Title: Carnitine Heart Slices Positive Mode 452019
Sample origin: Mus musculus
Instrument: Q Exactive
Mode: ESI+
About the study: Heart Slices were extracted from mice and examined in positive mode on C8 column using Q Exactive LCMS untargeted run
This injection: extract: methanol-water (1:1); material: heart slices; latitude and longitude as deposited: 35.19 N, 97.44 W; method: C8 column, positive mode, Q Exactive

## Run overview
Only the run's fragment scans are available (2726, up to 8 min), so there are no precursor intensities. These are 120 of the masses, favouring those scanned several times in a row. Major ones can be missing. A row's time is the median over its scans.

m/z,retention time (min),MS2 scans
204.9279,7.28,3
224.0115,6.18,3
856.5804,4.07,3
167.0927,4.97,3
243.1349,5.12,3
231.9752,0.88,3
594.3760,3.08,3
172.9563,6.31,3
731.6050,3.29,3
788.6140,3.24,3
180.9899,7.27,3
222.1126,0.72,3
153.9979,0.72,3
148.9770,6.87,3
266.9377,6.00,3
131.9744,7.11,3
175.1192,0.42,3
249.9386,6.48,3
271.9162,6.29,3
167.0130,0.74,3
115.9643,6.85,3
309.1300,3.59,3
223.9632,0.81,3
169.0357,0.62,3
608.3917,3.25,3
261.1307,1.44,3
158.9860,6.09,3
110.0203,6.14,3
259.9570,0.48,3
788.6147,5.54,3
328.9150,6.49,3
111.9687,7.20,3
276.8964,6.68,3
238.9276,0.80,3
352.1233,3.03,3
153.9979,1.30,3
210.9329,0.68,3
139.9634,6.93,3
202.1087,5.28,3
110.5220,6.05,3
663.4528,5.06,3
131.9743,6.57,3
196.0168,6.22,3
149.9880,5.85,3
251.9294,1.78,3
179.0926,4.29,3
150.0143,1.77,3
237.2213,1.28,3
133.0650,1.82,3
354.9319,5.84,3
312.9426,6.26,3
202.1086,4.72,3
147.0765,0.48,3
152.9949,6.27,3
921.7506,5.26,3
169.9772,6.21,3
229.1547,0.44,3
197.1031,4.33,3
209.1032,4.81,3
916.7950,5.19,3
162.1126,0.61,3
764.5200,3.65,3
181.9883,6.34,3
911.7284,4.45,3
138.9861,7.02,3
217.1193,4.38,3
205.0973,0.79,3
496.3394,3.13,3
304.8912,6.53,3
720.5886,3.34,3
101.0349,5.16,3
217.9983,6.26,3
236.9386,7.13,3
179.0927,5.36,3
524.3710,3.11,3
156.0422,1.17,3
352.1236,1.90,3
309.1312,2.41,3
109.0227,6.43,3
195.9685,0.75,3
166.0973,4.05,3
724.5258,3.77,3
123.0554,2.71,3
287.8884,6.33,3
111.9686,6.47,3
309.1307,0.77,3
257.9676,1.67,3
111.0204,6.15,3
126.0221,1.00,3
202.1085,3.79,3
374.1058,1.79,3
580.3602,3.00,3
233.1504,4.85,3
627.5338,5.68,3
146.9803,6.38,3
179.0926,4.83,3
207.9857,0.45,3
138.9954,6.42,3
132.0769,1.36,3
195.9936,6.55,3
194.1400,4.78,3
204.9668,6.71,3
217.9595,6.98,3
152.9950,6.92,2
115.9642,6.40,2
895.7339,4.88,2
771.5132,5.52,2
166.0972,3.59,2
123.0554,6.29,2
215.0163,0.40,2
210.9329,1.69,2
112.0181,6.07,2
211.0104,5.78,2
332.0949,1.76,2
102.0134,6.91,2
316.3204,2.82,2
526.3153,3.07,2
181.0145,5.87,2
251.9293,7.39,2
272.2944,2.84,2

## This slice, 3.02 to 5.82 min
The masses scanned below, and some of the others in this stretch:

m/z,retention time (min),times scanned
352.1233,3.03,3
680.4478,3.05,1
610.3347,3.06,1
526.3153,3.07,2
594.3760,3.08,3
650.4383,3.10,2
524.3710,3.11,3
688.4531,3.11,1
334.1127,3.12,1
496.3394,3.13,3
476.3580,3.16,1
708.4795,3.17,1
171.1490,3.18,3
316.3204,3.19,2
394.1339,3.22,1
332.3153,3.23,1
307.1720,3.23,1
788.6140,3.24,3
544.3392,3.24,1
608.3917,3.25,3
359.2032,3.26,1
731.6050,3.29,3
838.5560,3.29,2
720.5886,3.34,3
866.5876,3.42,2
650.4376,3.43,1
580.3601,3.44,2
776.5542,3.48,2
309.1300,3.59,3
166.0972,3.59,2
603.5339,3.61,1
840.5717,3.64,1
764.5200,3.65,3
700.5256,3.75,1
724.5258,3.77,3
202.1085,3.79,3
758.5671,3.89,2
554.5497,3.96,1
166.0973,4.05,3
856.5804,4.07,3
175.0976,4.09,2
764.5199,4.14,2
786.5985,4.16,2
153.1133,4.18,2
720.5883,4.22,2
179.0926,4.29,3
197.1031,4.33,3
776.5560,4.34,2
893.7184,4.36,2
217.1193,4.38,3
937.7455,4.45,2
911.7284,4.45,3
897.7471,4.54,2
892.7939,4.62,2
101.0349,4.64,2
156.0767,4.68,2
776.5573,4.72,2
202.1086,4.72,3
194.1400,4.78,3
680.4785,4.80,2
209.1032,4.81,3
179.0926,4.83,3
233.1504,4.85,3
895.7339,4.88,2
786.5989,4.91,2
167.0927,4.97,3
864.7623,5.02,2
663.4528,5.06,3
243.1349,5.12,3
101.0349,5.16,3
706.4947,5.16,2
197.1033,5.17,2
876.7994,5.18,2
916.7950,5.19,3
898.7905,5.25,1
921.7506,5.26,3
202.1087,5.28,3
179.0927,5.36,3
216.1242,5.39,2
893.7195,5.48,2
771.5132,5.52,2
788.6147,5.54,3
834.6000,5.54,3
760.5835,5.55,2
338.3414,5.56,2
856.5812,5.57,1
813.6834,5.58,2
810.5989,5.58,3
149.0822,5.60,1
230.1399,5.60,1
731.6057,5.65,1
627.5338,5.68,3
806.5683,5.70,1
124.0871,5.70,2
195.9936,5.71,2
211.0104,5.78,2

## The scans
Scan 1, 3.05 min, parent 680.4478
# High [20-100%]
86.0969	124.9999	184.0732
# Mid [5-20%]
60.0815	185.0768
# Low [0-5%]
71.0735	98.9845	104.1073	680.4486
Composition C34H67NO10P+; not identified further. Confidence 0.99. Likely class: Glycerophospholipids.
Peak formulas, by exact mass: m/z 60.0815 C3H10N+; m/z 86.0969 C5H12N+; m/z 124.9999 C2H6O4P+; m/z 184.0732 C5H15NO4P+; m/z 680.4486 C34H67NO10P+ (precursor)

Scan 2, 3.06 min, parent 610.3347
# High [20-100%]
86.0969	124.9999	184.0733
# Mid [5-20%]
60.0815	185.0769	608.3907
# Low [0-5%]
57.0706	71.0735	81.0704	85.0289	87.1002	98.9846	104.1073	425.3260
A weak lead: PS 22:1;O, C28H52NO11P, [M+H]+. Confidence 0.70.
Peak formulas, by exact mass: m/z 60.0815 C3H10N+; m/z 85.0289 C4H5O2+; m/z 86.0969 C5H12N+; m/z 124.9999 C2H6O4P+; m/z 184.0733 C5H15NO4P+; m/z 425.3260 C25H45O5+ loss of C3H8NO6P

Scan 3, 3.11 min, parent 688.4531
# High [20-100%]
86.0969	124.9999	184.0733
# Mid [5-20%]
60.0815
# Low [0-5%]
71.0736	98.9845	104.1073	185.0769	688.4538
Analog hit: PC 28:3;O3 | [M+H]+ | delta -31.9898 | -O2. 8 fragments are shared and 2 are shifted. That gives C36H66NO9P ([M+H]+). Reads as two oxygens fewer. The formula is firmer than the structure.
Peak formulas, by exact mass: m/z 86.0969 C5H12N+; m/z 104.1073 C5H14NO+; m/z 124.9999 C2H6O4P+; m/z 184.0733 C5H15NO4P+; m/z 688.4538 C36H67NO9P+ (precursor)

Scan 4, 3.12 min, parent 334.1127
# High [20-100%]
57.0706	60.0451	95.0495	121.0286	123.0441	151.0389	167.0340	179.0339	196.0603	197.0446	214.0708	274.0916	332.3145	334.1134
Composition C13H20NO9+; not identified further. Confidence 0.99.
Peak formulas, by exact mass: m/z 57.0706 C4H9+; m/z 60.0451 C2H6NO+; m/z 95.0495 C6H7O+; m/z 121.0286 C7H5O2+; m/z 123.0441 C7H7O2+; m/z 151.0389 C8H7O3+ loss of C5H13NO6; m/z 167.0340 C8H7O4+ loss of C5H13NO5; m/z 179.0339 C9H7O4+; m/z 196.0603 C9H10NO4+ loss of C4H10O5; m/z 197.0446 C9H9O5+ loss of C4H11NO4; m/z 214.0708 C9H12NO5+ loss of C4H8O4; m/z 274.0916 C11H16NO7+ loss of C2H4O2; m/z 334.1134 C13H20NO9+ (precursor)

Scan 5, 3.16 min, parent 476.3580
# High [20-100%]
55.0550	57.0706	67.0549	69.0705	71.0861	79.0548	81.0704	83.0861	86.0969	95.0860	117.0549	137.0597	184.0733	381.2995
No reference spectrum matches. No formula scored well. Fragments with one fitting formula: 117.0549 C5H9O3+, 95.0860 C7H11+, 86.0969 C5H12N+, 83.0861 C6H11+, 81.0704 C6H9+, 79.0548 C6H7+, 71.0861 C5H11+, 69.0705 C5H9+, 67.0549 C5H7+, 57.0706 C4H9+, 55.0550 C4H7+.

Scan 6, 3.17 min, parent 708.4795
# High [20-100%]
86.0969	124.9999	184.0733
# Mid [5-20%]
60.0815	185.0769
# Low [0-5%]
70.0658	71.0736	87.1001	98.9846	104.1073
Composition C36H71NO10P+; not identified further. Confidence 0.97. Likely class: Glycerophospholipids.
Peak formulas, by exact mass: m/z 60.0815 C3H10N+; m/z 86.0969 C5H12N+; m/z 124.9999 C2H6O4P+; m/z 184.0733 C5H15NO4P+

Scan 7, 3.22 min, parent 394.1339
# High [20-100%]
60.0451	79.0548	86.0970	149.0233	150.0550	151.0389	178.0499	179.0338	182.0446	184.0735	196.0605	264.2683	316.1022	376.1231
Precursor ion composition C15H24NO11+; no structure assigned.
Peak formulas, by exact mass: m/z 60.0451 C2H6NO+; m/z 79.0548 C6H7+; m/z 86.0970 C5H12N+; m/z 149.0233 C8H5O3+; m/z 150.0550 C8H8NO2+; m/z 151.0389 C8H7O3+; m/z 178.0499 C9H8NO3+; m/z 179.0338 C9H7O4+; m/z 182.0446 C8H8NO4+; m/z 196.0605 C9H10NO4+ loss of C6H14O7; m/z 316.1022 C13H18NO8+ loss of C2H6O3; m/z 376.1231 C15H22NO10+ loss of H2O

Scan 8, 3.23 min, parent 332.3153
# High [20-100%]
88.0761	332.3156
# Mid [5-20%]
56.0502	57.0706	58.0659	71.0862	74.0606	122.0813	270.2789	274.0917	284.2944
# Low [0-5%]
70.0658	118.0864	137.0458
The ion is best explained as C19H42NO3+.
Peak formulas, by exact mass: m/z 56.0502 C3H6N+; m/z 57.0706 C4H9+; m/z 58.0659 C3H8N+; m/z 70.0658 C4H8N+; m/z 71.0862 C5H11+; m/z 74.0606 C3H8NO+; m/z 88.0761 C4H10NO+; m/z 118.0864 C5H12NO2+; m/z 122.0813 C4H12NO3+; m/z 270.2789 C17H36NO+ loss of C2H6O2; m/z 284.2944 C18H38NO+ loss of CH4O2; m/z 332.3156 C19H42NO3+ (precursor)

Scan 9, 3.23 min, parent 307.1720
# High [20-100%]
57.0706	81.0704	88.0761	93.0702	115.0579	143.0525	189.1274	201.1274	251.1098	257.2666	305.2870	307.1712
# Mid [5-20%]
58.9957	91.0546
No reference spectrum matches. No formula scored well. Precursor loses C4H8 to 251.1098. Fragments with one fitting formula: 93.0702 C7H9+, 91.0546 C7H7+, 88.0761 C4H10NO+, 81.0704 C6H9+, 57.0706 C4H9+. Possible markers: 91.0546 (benzyl or tropylium).

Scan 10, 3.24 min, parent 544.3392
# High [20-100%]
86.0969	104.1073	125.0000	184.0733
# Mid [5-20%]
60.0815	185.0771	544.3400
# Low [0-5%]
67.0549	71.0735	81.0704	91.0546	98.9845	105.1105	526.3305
[M+H]+ of LPC 20:4, C28H50NO7P (rule-based lipid annotation).
Peak formulas, by exact mass: m/z 60.0815 C3H10N+; m/z 86.0969 C5H12N+; m/z 98.9845 H4O4P+; m/z 104.1073 C5H14NO+; m/z 125.0000 C2H6O4P+; m/z 184.0733 C5H15NO4P+; m/z 544.3400 C28H51NO7P+ (precursor)

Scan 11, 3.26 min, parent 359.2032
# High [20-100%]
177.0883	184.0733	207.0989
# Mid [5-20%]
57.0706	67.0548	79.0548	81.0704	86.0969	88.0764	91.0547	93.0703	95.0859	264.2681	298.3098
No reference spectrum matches. No formula scored well. Fragments with one fitting formula: 95.0859 C7H11+, 93.0703 C7H9+, 91.0547 C7H7+, 88.0764 C4H10NO+, 86.0969 C5H12N+, 81.0704 C6H9+, 79.0548 C6H7+, 67.0548 C5H7+, 57.0706 C4H9+. Possible markers: 91.0547 (benzyl or tropylium).

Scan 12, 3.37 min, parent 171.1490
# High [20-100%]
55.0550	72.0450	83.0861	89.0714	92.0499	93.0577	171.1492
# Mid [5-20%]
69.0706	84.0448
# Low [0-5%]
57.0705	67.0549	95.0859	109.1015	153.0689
Ion C9H19N2O+, likely [M+H]+ of C9H18N2O; structure open. Confidence 0.90.
Peak formulas, by exact mass: m/z 55.0550 C4H7+ loss of C5H12N2O; m/z 69.0706 C5H9+ loss of C4H10N2O; m/z 72.0450 C3H6NO+ loss of C6H13N; m/z 83.0861 C6H11+ loss of C3H8N2O; m/z 84.0448 C4H6NO+ loss of C5H13N; m/z 89.0714 C3H9N2O+ loss of C6H10; m/z 92.0499 C6H6N+; m/z 93.0577 C6H7N+•; m/z 109.1015 C8H13+ loss of CH6N2O; m/z 171.1492 C9H19N2O+ (precursor)
Chance of each structure for C9H18N2O [M+H]+: 3-Cyclohexyl-1,1-dimethylurea, CN(C)C(=O)NC1CCCCC1 (36%); something else (64%)

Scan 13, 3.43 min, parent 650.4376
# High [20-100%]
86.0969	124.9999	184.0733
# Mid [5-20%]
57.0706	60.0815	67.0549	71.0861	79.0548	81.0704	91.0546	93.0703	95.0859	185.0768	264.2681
Composition C33H65NO9P+; not identified further. Confidence 0.92.
Peak formulas, by exact mass: m/z 57.0706 C4H9+; m/z 60.0815 C3H10N+; m/z 67.0549 C5H7+; m/z 71.0861 C5H11+; m/z 79.0548 C6H7+; m/z 81.0704 C6H9+; m/z 86.0969 C5H12N+; m/z 91.0546 C7H7+; m/z 93.0703 C7H9+; m/z 95.0859 C7H11+; m/z 124.9999 C2H6O4P+; m/z 184.0733 C5H15NO4P+; m/z 264.2681 C18H34N+

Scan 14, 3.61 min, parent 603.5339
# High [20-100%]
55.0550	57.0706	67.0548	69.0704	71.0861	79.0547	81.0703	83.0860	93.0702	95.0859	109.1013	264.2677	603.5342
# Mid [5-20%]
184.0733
Ion C39H71O4+, likely [M+H-H2O]+ of C39H72O5; structure open. Confidence 0.91. Likely class: Glycerolipids.
Peak formulas, by exact mass: m/z 55.0550 C4H7+; m/z 57.0706 C4H9+; m/z 67.0548 C5H7+; m/z 69.0704 C5H9+; m/z 71.0861 C5H11+; m/z 79.0547 C6H7+; m/z 81.0703 C6H9+; m/z 83.0860 C6H11+; m/z 93.0702 C7H9+; m/z 95.0859 C7H11+; m/z 109.1013 C8H13+; m/z 603.5342 C39H71O4+ (precursor)

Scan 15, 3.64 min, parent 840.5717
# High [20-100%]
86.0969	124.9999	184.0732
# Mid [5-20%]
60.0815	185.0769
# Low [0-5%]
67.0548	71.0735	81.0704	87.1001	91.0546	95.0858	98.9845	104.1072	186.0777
Tentative composition C46H83NO10P+. Another ion of the same compound would help confirm this. Confidence 0.55.
Peak formulas, by exact mass: m/z 60.0815 C3H10N+; m/z 86.0969 C5H12N+; m/z 124.9999 C2H6O4P+; m/z 184.0732 C5H15NO4P+

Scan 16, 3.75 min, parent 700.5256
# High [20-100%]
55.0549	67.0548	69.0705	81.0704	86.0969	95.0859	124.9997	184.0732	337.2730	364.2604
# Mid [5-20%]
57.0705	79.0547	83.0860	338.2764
Composition C39H75NO7P+; not identified further. Confidence 1.00. Likely class: Glycerophospholipids.
Peak formulas, by exact mass: m/z 55.0549 C4H7+; m/z 57.0705 C4H9+; m/z 67.0548 C5H7+; m/z 69.0705 C5H9+; m/z 79.0547 C6H7+; m/z 81.0704 C6H9+; m/z 83.0860 C6H11+; m/z 86.0969 C5H12N+; m/z 95.0859 C7H11+; m/z 124.9997 C2H6O4P+; m/z 184.0732 C5H15NO4P+; m/z 337.2730 C21H37O3+; m/z 364.2604 C18H39NO4P+

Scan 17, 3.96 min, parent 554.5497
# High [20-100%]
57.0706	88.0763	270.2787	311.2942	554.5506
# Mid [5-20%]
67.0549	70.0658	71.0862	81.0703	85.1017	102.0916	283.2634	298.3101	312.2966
Composition C35H72NO3+; not identified further. Confidence 0.99.
Peak formulas, by exact mass: m/z 57.0706 C4H9+; m/z 67.0549 C5H7+; m/z 71.0862 C5H11+; m/z 81.0703 C6H9+; m/z 85.1017 C6H13+; m/z 270.2787 C17H36NO+; m/z 283.2634 C18H35O2+; m/z 298.3101 C19H40NO+; m/z 311.2942 C20H39O2+; m/z 554.5506 C35H72NO3+ (precursor)

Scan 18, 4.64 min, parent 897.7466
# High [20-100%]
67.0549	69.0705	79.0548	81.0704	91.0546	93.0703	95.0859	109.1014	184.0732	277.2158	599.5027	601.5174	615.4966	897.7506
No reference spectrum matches. No formula scored well. Fragments with one fitting formula: 109.1014 C8H13+, 95.0859 C7H11+, 93.0703 C7H9+, 91.0546 C7H7+, 81.0704 C6H9+, 79.0548 C6H7+, 69.0705 C5H9+, 67.0549 C5H7+. Possible markers: 91.0546 (benzyl or tropylium).

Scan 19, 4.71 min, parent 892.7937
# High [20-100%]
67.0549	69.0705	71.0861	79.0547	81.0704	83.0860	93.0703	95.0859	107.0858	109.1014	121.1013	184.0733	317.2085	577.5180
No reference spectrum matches. No formula scored well. Fragments with one fitting formula: 121.1013 C9H13+, 109.1014 C8H13+, 107.0858 C8H11+, 95.0859 C7H11+, 93.0703 C7H9+, 83.0860 C6H11+, 81.0704 C6H9+, 79.0547 C6H7+, 71.0861 C5H11+, 69.0705 C5H9+, 67.0549 C5H7+.

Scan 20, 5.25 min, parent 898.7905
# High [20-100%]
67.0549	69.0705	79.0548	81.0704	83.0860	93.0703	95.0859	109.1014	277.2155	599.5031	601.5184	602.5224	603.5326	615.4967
Tentative composition C57H104NO6+.
Peak formulas, by exact mass: m/z 67.0549 C5H7+; m/z 69.0705 C5H9+; m/z 79.0548 C6H7+; m/z 81.0704 C6H9+; m/z 83.0860 C6H11+; m/z 93.0703 C7H9+; m/z 95.0859 C7H11+; m/z 109.1014 C8H13+; m/z 599.5031 C39H67O4+; m/z 601.5184 C39H69O4+

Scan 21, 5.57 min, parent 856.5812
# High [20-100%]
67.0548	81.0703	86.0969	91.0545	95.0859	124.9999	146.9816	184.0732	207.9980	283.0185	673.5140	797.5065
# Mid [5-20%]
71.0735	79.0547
Composition C48H84NNaO8P+; not identified further. Confidence 0.92. Likely class: Glycerophospholipids.
Peak formulas, by exact mass: m/z 67.0548 C5H7+; m/z 79.0547 C6H7+; m/z 81.0703 C6H9+; m/z 86.0969 C5H12N+; m/z 91.0545 C7H7+; m/z 95.0859 C7H11+; m/z 146.9816 C2H5NaO4P+; m/z 207.9980 C3H8NNaO6P+

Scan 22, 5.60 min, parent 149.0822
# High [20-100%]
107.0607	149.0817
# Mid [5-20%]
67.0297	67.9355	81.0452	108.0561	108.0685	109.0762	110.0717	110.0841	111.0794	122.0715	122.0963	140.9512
Tentative composition C7H9N4+. Possibly formed in the source. Confidence 0.84.
Peak formulas, by exact mass: m/z 67.0297 C3H3N2+ loss of C4H6N2; m/z 81.0452 C4H5N2+ loss of C3H4N2; m/z 107.0607 C6H7N2+ loss of CH2N2; m/z 108.0561 C5H6N3+ loss of C2H3N; m/z 108.0685 C6H8N2+•; m/z 109.0762 C6H9N2+ loss of CN2; m/z 110.0717 C5H8N3+ loss of C2HN; m/z 122.0715 C6H8N3+ loss of HCN; m/z 149.0817 C7H9N4+ (precursor)

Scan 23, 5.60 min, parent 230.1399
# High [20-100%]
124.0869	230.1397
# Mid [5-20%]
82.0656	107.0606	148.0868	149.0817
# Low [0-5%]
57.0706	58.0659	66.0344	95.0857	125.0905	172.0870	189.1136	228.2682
Composition C12H16N5+; not identified further. Confidence 1.00. Likely class: Diazines.
Peak formulas, by exact mass: m/z 57.0706 C4H9+ loss of C8H7N5; m/z 58.0659 C3H8N+ loss of C9H8N4; m/z 66.0344 C4H4N+ loss of C8H12N4; m/z 82.0656 C5H8N+ loss of C7H8N4; m/z 95.0857 C7H11+ loss of C5H5N5; m/z 107.0606 C6H7N2+ loss of C6H9N3; m/z 124.0869 C6H10N3+ loss of C6H6N2; m/z 148.0868 C8H10N3+ loss of C4H6N2; m/z 149.0817 C7H9N4+ loss of C5H7N; m/z 172.0870 C10H10N3+ loss of C2H6N2; m/z 189.1136 C10H13N4+ loss of C2H3N; m/z 230.1397 C12H16N5+ (precursor)

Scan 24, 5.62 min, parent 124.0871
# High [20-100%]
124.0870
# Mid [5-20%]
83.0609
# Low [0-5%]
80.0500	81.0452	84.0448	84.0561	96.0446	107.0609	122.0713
Composition C6H10N3+; not identified further. Confidence 1.00. Likely class: Diazines.
Peak formulas, by exact mass: m/z 80.0500 C5H6N+ loss of CH4N2; m/z 81.0452 C4H5N2+ loss of C2H5N; m/z 83.0609 C4H7N2+ loss of C2H3N; m/z 84.0561 C3H6N3+ loss of C3H4; m/z 107.0609 C6H7N2+ loss of NH3; m/z 124.0870 C6H10N3+ (precursor)

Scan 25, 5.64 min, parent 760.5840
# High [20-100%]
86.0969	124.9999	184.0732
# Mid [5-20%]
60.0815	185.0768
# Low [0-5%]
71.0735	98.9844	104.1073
[M+H]+ of PC 34:1, C42H82NO8P (rule-based lipid annotation).
Peak formulas, by exact mass: m/z 60.0815 C3H10N+; m/z 86.0969 C5H12N+; m/z 124.9999 C2H6O4P+; m/z 184.0732 C5H15NO4P+

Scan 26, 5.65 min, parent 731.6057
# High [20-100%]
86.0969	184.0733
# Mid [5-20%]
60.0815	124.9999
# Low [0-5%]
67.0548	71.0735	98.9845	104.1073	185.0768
Level 3: SM 36:1;O2 | C41H83N2O6P | [M+H]+. Sum composition; the individual chains are not resolved.
Peak formulas, by exact mass: m/z 60.0815 C3H10N+; m/z 86.0969 C5H12N+; m/z 124.9999 C2H6O4P+; m/z 184.0733 C5H15NO4P+

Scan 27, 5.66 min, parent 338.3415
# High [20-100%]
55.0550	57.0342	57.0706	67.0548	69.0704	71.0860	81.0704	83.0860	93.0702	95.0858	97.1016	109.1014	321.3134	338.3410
C22H43NO, [M+H]+: FA 22:1 amide or an isomer (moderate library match). Belongs to fatty acid amide.
Peak formulas, by exact mass: m/z 55.0550 C4H7+; m/z 57.0342 C3H5O+; m/z 57.0706 C4H9+; m/z 67.0548 C5H7+; m/z 69.0704 C5H9+; m/z 71.0860 C5H11+; m/z 81.0704 C6H9+; m/z 83.0860 C6H11+; m/z 93.0702 C7H9+; m/z 95.0858 C7H11+; m/z 97.1016 C7H13+; m/z 109.1014 C8H13+; m/z 338.3410 C22H44NO+ (precursor)

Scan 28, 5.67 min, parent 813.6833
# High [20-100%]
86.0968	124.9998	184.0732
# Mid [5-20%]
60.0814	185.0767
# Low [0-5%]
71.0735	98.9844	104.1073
SM 42:2;O2, C47H93N2O6P, [M+H]+; sphingomyelin by its class-specific fragments.
Peak formulas, by exact mass: m/z 60.0814 C3H10N+; m/z 86.0968 C5H12N+; m/z 124.9998 C2H6O4P+; m/z 184.0732 C5H15NO4P+

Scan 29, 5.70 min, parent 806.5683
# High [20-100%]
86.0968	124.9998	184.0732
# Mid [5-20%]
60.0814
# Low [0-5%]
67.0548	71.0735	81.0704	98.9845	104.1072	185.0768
[M+H]+ of PC 38:6, C46H80NO8P (rule-based lipid annotation). Only the total of carbons and double bonds is known.
Peak formulas, by exact mass: m/z 60.0814 C3H10N+; m/z 86.0968 C5H12N+; m/z 124.9998 C2H6O4P+; m/z 184.0732 C5H15NO4P+

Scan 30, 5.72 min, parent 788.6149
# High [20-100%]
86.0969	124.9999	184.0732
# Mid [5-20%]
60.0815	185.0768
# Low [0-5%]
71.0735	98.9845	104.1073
Lipid: PC 36:1 (C44H86NO8P, [M+H]+).
Peak formulas, by exact mass: m/z 60.0815 C3H10N+; m/z 86.0969 C5H12N+; m/z 124.9999 C2H6O4P+; m/z 184.0732 C5H15NO4P+

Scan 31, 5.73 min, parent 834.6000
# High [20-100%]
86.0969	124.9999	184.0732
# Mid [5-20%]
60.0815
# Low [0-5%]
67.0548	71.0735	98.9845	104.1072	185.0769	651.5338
[M+H]+ of PC 40:6, C48H84NO8P (rule-based lipid annotation).
Peak formulas, by exact mass: m/z 60.0815 C3H10N+; m/z 86.0969 C5H12N+; m/z 124.9999 C2H6O4P+; m/z 184.0732 C5H15NO4P+

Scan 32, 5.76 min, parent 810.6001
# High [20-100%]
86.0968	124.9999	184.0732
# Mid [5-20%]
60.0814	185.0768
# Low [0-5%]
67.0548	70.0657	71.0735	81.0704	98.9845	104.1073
[M+H]+ of PC 38:4, C46H84NO8P (rule-based lipid annotation). Sum composition; the individual chains are not resolved.
Peak formulas, by exact mass: m/z 60.0814 C3H10N+; m/z 86.0968 C5H12N+; m/z 124.9999 C2H6O4P+; m/z 184.0732 C5H15NO4P+

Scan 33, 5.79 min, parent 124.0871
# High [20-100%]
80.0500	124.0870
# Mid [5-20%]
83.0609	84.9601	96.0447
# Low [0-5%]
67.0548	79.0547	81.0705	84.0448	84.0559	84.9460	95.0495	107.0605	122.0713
Composition C6H10N3+; not identified further. Possibly formed in the source. Confidence 0.95.
Peak formulas, by exact mass: m/z 67.0548 C5H7+ loss of CH3N3; m/z 80.0500 C5H6N+ loss of CH4N2; m/z 83.0609 C4H7N2+ loss of C2H3N; m/z 84.0559 C3H6N3+ loss of C3H4; m/z 107.0605 C6H7N2+ loss of NH3; m/z 124.0870 C6H10N3+ (precursor)

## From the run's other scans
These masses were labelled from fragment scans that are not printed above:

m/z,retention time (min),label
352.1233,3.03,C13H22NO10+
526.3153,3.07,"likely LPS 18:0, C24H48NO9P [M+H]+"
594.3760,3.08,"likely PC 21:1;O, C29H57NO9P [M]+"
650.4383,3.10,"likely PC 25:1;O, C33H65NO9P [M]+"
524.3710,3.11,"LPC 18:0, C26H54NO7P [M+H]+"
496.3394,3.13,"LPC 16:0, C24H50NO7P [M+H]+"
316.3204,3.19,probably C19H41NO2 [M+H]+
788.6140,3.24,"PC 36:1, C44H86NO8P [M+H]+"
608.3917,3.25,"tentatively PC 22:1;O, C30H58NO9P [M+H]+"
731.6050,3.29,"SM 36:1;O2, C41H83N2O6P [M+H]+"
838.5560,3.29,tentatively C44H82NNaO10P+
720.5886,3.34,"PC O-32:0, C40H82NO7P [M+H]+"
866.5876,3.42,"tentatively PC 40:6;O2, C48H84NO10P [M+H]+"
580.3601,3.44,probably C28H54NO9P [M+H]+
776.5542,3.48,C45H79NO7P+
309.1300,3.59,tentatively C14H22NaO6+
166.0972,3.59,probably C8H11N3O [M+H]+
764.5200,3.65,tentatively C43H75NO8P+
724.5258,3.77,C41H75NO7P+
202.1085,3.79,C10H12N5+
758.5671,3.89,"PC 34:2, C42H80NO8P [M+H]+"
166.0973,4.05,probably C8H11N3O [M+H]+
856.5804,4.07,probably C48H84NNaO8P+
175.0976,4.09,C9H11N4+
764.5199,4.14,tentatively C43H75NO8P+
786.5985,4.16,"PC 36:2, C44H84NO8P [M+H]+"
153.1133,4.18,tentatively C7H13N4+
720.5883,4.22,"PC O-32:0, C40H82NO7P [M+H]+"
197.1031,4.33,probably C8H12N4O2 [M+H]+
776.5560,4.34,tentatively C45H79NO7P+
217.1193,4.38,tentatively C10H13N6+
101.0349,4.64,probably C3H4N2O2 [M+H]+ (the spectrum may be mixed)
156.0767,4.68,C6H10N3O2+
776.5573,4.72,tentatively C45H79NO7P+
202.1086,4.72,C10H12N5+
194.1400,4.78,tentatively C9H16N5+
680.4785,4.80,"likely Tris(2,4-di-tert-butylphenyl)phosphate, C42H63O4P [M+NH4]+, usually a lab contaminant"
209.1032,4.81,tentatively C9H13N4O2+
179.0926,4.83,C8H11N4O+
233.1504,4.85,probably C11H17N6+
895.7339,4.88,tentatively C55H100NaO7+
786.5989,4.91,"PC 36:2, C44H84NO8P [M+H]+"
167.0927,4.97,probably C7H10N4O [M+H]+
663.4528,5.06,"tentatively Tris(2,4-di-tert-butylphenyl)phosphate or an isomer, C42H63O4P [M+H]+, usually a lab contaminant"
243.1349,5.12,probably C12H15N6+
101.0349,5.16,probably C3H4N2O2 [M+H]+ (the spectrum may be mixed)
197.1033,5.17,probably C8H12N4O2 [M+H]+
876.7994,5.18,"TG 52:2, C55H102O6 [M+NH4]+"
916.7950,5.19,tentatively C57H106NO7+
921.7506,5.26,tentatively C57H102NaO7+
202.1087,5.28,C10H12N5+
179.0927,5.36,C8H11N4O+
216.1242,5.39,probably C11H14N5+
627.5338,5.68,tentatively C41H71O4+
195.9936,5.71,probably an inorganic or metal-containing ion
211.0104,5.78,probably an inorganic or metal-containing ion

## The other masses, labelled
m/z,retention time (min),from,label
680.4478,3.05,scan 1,C34H67NO10P+
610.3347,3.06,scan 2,"tentatively PS 22:1;O, C28H52NO11P [M+H]+"
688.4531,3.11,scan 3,probably C36H66NO9P [M+H]+
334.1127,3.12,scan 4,C13H20NO9+
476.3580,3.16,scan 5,unlabelled
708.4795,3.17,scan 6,C36H71NO10P+
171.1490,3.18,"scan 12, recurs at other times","probably C9H18N2O [M+H]+ (perhaps background, or a peak's tail)"
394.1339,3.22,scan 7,C15H24NO11+
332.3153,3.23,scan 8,C19H42NO3+
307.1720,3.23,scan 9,unlabelled
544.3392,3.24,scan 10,"LPC 20:4, C28H50NO7P [M+H]+"
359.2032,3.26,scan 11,unlabelled
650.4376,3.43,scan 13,C33H65NO9P+
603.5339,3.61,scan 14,probably C39H72O5 [M+H-H2O]+
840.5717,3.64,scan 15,tentatively C46H83NO10P+
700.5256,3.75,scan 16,C39H75NO7P+
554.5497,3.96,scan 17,C35H72NO3+
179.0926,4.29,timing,probably [M+H-H2O]+ of the molecule that gives 197.1031 (C8H12N4O2)
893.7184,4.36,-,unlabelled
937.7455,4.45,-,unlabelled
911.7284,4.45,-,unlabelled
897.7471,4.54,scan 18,unlabelled
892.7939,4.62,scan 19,unlabelled
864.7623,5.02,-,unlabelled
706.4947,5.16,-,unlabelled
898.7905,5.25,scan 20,tentatively C57H104NO6+
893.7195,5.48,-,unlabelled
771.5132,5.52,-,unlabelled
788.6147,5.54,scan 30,"PC 36:1, C44H86NO8P [M+H]+"
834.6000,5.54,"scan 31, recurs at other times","PC 40:6, C48H84NO8P [M+H]+ (perhaps background, or a peak's tail)"
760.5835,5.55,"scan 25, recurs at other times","PC 34:1, C42H82NO8P [M+H]+ (perhaps background, or a peak's tail)"
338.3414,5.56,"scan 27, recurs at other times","tentatively FA 22:1 amide or an isomer, C22H43NO [M+H]+, usually a lab contaminant (perhaps background, or a peak's tail)"
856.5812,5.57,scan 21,C48H84NNaO8P+
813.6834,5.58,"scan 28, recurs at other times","SM 42:2;O2, C47H93N2O6P [M+H]+ (perhaps background, or a peak's tail)"
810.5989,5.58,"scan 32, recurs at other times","PC 38:4, C46H84NO8P [M+H]+ (perhaps background, or a peak's tail)"
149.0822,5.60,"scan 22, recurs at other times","tentatively C7H9N4+ (perhaps background, or a peak's tail)"
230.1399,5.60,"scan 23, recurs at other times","C12H16N5+ (perhaps background, or a peak's tail)"
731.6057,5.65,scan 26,"SM 36:1;O2, C41H83N2O6P [M+H]+"
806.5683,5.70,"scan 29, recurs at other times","PC 38:6, C46H80NO8P [M+H]+ (perhaps background, or a peak's tail)"
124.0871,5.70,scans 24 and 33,C6H10N3+

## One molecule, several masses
- At 4.33 min, 2 masses probably come from one molecule, C8H12N4O2: 197.1031 [M+H]+ and 179.0926 [M+H-H2O]+.